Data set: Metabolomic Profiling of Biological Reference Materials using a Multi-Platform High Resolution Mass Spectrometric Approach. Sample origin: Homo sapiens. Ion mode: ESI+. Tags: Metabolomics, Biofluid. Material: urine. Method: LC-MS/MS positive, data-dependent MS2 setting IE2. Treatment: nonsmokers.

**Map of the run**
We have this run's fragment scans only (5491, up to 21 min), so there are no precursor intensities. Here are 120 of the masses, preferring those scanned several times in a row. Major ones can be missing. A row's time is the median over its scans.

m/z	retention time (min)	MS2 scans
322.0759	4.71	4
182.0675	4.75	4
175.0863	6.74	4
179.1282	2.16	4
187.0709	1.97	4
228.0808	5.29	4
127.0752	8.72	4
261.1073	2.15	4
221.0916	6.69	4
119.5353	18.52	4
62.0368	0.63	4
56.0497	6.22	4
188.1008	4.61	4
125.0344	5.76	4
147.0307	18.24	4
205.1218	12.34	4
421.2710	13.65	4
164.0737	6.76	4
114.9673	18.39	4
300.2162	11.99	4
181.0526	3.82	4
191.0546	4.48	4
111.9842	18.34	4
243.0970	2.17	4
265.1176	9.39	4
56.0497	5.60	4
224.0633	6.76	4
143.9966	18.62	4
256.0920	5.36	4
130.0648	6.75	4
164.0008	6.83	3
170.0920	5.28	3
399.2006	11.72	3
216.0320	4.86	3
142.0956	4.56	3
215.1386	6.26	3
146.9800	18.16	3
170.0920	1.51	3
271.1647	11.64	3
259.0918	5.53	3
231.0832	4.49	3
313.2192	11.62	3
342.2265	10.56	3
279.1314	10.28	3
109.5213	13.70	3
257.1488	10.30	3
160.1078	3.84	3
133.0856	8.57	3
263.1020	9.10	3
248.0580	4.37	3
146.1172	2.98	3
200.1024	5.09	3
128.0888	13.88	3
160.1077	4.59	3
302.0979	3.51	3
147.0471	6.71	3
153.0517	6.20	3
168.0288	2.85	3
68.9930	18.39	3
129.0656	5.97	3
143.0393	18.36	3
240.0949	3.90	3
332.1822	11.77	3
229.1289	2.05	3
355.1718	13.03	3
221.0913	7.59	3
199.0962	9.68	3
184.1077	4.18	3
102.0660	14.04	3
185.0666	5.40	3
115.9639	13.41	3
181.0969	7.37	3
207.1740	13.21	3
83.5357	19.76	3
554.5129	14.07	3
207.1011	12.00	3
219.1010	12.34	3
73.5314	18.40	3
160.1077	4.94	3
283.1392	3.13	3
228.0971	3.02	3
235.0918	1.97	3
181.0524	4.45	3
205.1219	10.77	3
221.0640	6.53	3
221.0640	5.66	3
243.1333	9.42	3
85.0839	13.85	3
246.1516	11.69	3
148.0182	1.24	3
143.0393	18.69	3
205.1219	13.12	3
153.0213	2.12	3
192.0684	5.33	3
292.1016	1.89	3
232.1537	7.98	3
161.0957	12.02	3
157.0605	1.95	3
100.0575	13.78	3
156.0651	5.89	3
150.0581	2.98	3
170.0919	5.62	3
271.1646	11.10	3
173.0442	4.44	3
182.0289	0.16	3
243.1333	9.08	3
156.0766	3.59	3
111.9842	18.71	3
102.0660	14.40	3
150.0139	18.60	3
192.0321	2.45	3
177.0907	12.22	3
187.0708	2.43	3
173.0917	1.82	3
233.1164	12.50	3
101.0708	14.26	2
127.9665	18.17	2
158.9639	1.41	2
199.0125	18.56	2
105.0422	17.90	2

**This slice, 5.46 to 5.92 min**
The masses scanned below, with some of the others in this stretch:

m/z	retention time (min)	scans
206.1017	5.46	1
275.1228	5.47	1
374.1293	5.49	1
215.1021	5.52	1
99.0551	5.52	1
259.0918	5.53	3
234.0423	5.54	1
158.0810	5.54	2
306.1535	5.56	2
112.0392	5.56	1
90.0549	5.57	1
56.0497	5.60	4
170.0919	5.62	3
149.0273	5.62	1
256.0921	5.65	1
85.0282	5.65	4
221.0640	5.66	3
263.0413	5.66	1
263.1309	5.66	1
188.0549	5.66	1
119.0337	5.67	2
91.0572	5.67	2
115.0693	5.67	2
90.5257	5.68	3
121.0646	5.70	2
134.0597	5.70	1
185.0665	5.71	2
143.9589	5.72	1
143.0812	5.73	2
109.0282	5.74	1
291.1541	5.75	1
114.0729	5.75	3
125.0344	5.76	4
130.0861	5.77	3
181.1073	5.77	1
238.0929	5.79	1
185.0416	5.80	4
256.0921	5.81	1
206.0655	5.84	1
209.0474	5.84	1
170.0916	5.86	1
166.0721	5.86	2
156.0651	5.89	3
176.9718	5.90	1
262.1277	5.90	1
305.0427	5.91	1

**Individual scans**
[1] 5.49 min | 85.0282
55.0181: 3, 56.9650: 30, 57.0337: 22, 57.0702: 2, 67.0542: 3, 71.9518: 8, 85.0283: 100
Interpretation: Likely formula C4H4O2 ([M+H]+, ion C4H5O2+).

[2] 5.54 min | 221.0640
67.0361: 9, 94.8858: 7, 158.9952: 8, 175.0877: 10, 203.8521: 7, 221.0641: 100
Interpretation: The ion is C7H10N4NaO3+. Another ion of the same compound would help confirm this.

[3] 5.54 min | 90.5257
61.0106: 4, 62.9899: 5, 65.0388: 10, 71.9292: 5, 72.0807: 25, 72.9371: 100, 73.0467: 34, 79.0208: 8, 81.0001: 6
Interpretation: Unassigned.

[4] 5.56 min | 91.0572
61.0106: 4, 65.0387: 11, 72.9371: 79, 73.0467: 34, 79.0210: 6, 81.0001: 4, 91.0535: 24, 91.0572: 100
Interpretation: Losses from the precursor: H2O to 73.0467.

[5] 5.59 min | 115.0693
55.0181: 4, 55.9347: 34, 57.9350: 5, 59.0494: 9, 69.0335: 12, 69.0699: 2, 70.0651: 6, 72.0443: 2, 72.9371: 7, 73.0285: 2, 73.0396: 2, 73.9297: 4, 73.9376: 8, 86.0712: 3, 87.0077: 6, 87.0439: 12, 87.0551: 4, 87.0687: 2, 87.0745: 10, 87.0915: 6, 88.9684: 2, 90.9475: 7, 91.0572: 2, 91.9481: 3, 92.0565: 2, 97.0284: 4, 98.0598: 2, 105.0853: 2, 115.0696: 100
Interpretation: Losses from the precursor: CO to 87.0745.

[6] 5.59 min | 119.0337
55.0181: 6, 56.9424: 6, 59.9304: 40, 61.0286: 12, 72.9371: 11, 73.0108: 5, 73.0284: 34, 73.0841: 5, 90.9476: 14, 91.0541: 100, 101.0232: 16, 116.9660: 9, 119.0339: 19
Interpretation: Likely formula C4H6O4 ([M+H]+, ion C4H7O4+). Some main peaks are unassigned, so the spectrum may be mixed.

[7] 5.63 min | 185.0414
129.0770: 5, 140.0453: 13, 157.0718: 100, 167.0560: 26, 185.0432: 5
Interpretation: Low-mass fragments fit 140.0453 C5H6N3O2+.

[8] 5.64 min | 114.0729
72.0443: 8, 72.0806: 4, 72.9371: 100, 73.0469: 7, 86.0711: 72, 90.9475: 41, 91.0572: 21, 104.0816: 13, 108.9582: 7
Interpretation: Not annotated.

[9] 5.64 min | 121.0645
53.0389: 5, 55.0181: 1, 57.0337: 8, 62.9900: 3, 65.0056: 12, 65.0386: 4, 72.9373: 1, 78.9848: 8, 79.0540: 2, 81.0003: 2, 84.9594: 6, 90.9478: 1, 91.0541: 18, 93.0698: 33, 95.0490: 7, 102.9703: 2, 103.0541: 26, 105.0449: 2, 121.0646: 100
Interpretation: The ion is C8H9O+.
Peak assignments:
  121.0646 C8H9O+ (precursor)
  103.0541 C8H7+
  95.0490 C6H7O+
  93.0698 C7H9+
  91.0541 C7H7+
  79.0540 C6H7+
  65.0386 C5H5+
  57.0337 C3H5O+
  55.0181 C3H3O+
  53.0389 C4H5+

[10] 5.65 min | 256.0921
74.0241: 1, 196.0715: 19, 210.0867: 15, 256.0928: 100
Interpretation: Likely formula C10H13N3O5 ([M+H]+, ion C10H14N3O5+). Likely class: Carboxylic acids and derivatives.
Possible structures for C10H13N3O5 [M+H]+ (probability):
  COc1c(N2CC(O)CC2C(=O)O)nc[nH]c1=O, p=9%
  COc1c(N2CCOCC2C(=O)O)nc[nH]c1=O, p=5%
  something else, p=86%
Peak assignments:
  256.0928 C10H14N3O5+ (precursor)
  210.0867 C9H12N3O3+
  196.0715 C8H10N3O3+
  74.0241 C2H4NO2+

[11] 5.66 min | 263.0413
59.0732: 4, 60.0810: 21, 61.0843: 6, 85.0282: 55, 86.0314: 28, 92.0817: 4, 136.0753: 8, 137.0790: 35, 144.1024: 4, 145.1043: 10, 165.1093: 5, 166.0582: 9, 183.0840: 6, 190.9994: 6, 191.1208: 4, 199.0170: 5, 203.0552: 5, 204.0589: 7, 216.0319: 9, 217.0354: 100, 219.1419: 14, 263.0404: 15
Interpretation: Losses from the precursor: CH2O2 to 217.0354. Low-mass fragments fit 85.0282 C4H5O2+, 60.0810 C3H10N+. Often a marker: 85.0282 (the acylcarnitine marker); isomers are possible.

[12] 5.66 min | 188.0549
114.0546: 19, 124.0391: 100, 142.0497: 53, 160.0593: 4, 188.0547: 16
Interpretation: Likely formula C7H9NO5 ([M+H]+, ion C7H10NO5+). Likely class: Carboxylic acids and derivatives.
Peak assignments:
  188.0547 C7H10NO5+ (precursor)
  160.0593 C6H10NO4+
  142.0497 C6H8NO3+
  124.0391 C6H6NO2+
  114.0546 C5H8NO2+

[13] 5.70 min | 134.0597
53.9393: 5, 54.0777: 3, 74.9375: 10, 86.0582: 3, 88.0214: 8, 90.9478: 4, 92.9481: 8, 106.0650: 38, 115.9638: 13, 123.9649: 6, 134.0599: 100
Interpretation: The ion is C8H8NO+.

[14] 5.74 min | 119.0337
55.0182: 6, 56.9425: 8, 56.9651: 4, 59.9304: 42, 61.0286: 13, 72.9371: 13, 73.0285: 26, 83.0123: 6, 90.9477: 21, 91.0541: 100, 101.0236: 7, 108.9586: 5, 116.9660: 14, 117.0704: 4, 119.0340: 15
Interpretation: Likely formula C4H6O4 ([M+H]+, ion C4H7O4+). Some main peaks are unassigned, so the spectrum may be mixed.

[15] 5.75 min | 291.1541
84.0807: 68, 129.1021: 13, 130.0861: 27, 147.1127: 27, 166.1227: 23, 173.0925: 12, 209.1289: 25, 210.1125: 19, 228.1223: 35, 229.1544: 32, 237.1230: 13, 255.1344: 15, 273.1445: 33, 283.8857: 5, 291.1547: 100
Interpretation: Likely formula C12H22N2O6 ([M+H]+, ion C12H23N2O6+). Likely class: Carboxylic acids and derivatives.
Possible structures for C12H22N2O6 [M+H]+ (probability):
  CC(O)(CC(=O)O)CC(=O)NCCCCC(N)C(=O)O (in silico), p=16%
  CC(O)(CC(=O)O)CC(=O)NC(CCCCN)C(=O)O, p=10%
  something else, p=74%
Peak assignments:
  291.1547 C12H23N2O6+ (precursor)
  273.1445 C12H21N2O5+
  255.1344 C12H19N2O4+
  237.1230 C12H17N2O3+
  229.1544 C11H21N2O3+
  228.1223 C11H18NO4+
  210.1125 C11H16NO3+
  209.1289 C11H17N2O2+
  173.0925 C7H13N2O3+
  166.1227 C10H16NO+
  147.1127 C6H15N2O2+
  130.0861 C6H12NO2+
  129.1021 C6H13N2O+
  84.0807 C5H10N+

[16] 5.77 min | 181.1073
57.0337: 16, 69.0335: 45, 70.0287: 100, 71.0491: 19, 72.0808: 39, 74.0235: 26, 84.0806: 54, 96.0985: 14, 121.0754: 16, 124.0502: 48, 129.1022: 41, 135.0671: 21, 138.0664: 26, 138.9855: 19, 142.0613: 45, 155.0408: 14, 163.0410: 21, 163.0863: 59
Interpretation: Low-mass fragments fit 129.1022 C6H13N2O+, 124.0502 C5H6N3O+, 121.0754 C7H9N2+, 84.0806 C5H10N+, 72.0808 C4H10N+, 70.0287 C3H4NO+. Often a marker: 84.0806 (lysine or pipecolate immonium); isomers are possible.

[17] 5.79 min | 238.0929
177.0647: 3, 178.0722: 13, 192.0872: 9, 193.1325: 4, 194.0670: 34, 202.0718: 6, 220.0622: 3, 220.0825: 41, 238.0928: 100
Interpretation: Level 2: Biopterin | C9H11N5O3 | [M+H]+ | c1(C(O)C(C)O)cnc2[nH]c(N)nc(=O)c2n1. Class: Organoheterocyclic compounds / Pteridines and derivatives.
Peak assignments:
  238.0928 C9H12N5O3+ (precursor)
  220.0825 C9H10N5O2+
  202.0718 C9H8N5O+
  194.0670 C7H8N5O2+
  192.0872 C8H10N5O+
  178.0722 C7H8N5O+

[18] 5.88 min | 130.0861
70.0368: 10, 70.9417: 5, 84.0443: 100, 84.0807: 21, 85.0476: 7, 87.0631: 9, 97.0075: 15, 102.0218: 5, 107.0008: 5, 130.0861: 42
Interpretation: The ion is C6H12NO2+. Likely class: Carboxylic acids and derivatives. May be an in-source fragment.
Peak assignments:
  130.0861 C6H12NO2+ (precursor)
  84.0807 C5H10N+
  84.0443 C4H6NO+

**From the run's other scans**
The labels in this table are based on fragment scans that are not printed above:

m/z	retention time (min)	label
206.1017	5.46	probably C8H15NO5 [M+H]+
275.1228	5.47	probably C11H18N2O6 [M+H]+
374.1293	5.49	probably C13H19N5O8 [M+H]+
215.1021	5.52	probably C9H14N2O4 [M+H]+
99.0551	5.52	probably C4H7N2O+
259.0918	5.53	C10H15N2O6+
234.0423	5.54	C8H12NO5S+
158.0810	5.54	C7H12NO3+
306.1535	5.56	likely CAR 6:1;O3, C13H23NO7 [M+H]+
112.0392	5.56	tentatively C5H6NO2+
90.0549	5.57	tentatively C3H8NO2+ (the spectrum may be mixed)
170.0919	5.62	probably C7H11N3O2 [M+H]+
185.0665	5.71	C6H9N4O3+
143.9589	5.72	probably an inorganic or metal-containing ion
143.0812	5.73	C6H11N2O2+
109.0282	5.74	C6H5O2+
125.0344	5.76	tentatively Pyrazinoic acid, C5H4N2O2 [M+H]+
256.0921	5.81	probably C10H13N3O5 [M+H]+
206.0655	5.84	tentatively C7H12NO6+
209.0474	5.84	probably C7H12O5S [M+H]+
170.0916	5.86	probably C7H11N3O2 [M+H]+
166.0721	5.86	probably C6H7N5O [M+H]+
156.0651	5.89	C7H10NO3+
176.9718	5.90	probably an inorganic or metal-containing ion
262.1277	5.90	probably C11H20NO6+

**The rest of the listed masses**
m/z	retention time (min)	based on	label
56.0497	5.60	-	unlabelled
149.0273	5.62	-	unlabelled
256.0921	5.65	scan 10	probably C10H13N3O5 [M+H]+
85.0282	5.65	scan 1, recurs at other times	probably C4H4O2 [M+H]+ (perhaps background, or a peak's tail)
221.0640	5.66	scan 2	probably C7H10N4NaO3+
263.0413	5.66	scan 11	unlabelled
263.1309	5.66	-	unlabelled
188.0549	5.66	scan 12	probably C7H9NO5 [M+H]+
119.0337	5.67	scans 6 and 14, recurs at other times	probably C4H6O4 [M+H]+ (the spectrum may be mixed) (perhaps background, or a peak's tail)
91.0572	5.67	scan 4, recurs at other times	unlabelled (perhaps background, or a peak's tail)
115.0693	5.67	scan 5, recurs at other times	unlabelled (perhaps background, or a peak's tail)
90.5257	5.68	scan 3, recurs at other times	unlabelled (perhaps background, or a peak's tail)
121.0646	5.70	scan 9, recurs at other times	C8H9O+ (perhaps background, or a peak's tail)
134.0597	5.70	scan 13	probably C8H8NO+
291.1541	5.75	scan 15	probably C12H22N2O6 [M+H]+
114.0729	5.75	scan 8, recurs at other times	unlabelled (perhaps background, or a peak's tail)
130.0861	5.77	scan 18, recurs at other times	C6H12NO2+ (perhaps background, or a peak's tail)
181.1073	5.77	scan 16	unlabelled
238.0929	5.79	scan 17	putatively Biopterin, C9H11N5O3 [M+H]+
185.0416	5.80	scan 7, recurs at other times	unlabelled (perhaps background, or a peak's tail)
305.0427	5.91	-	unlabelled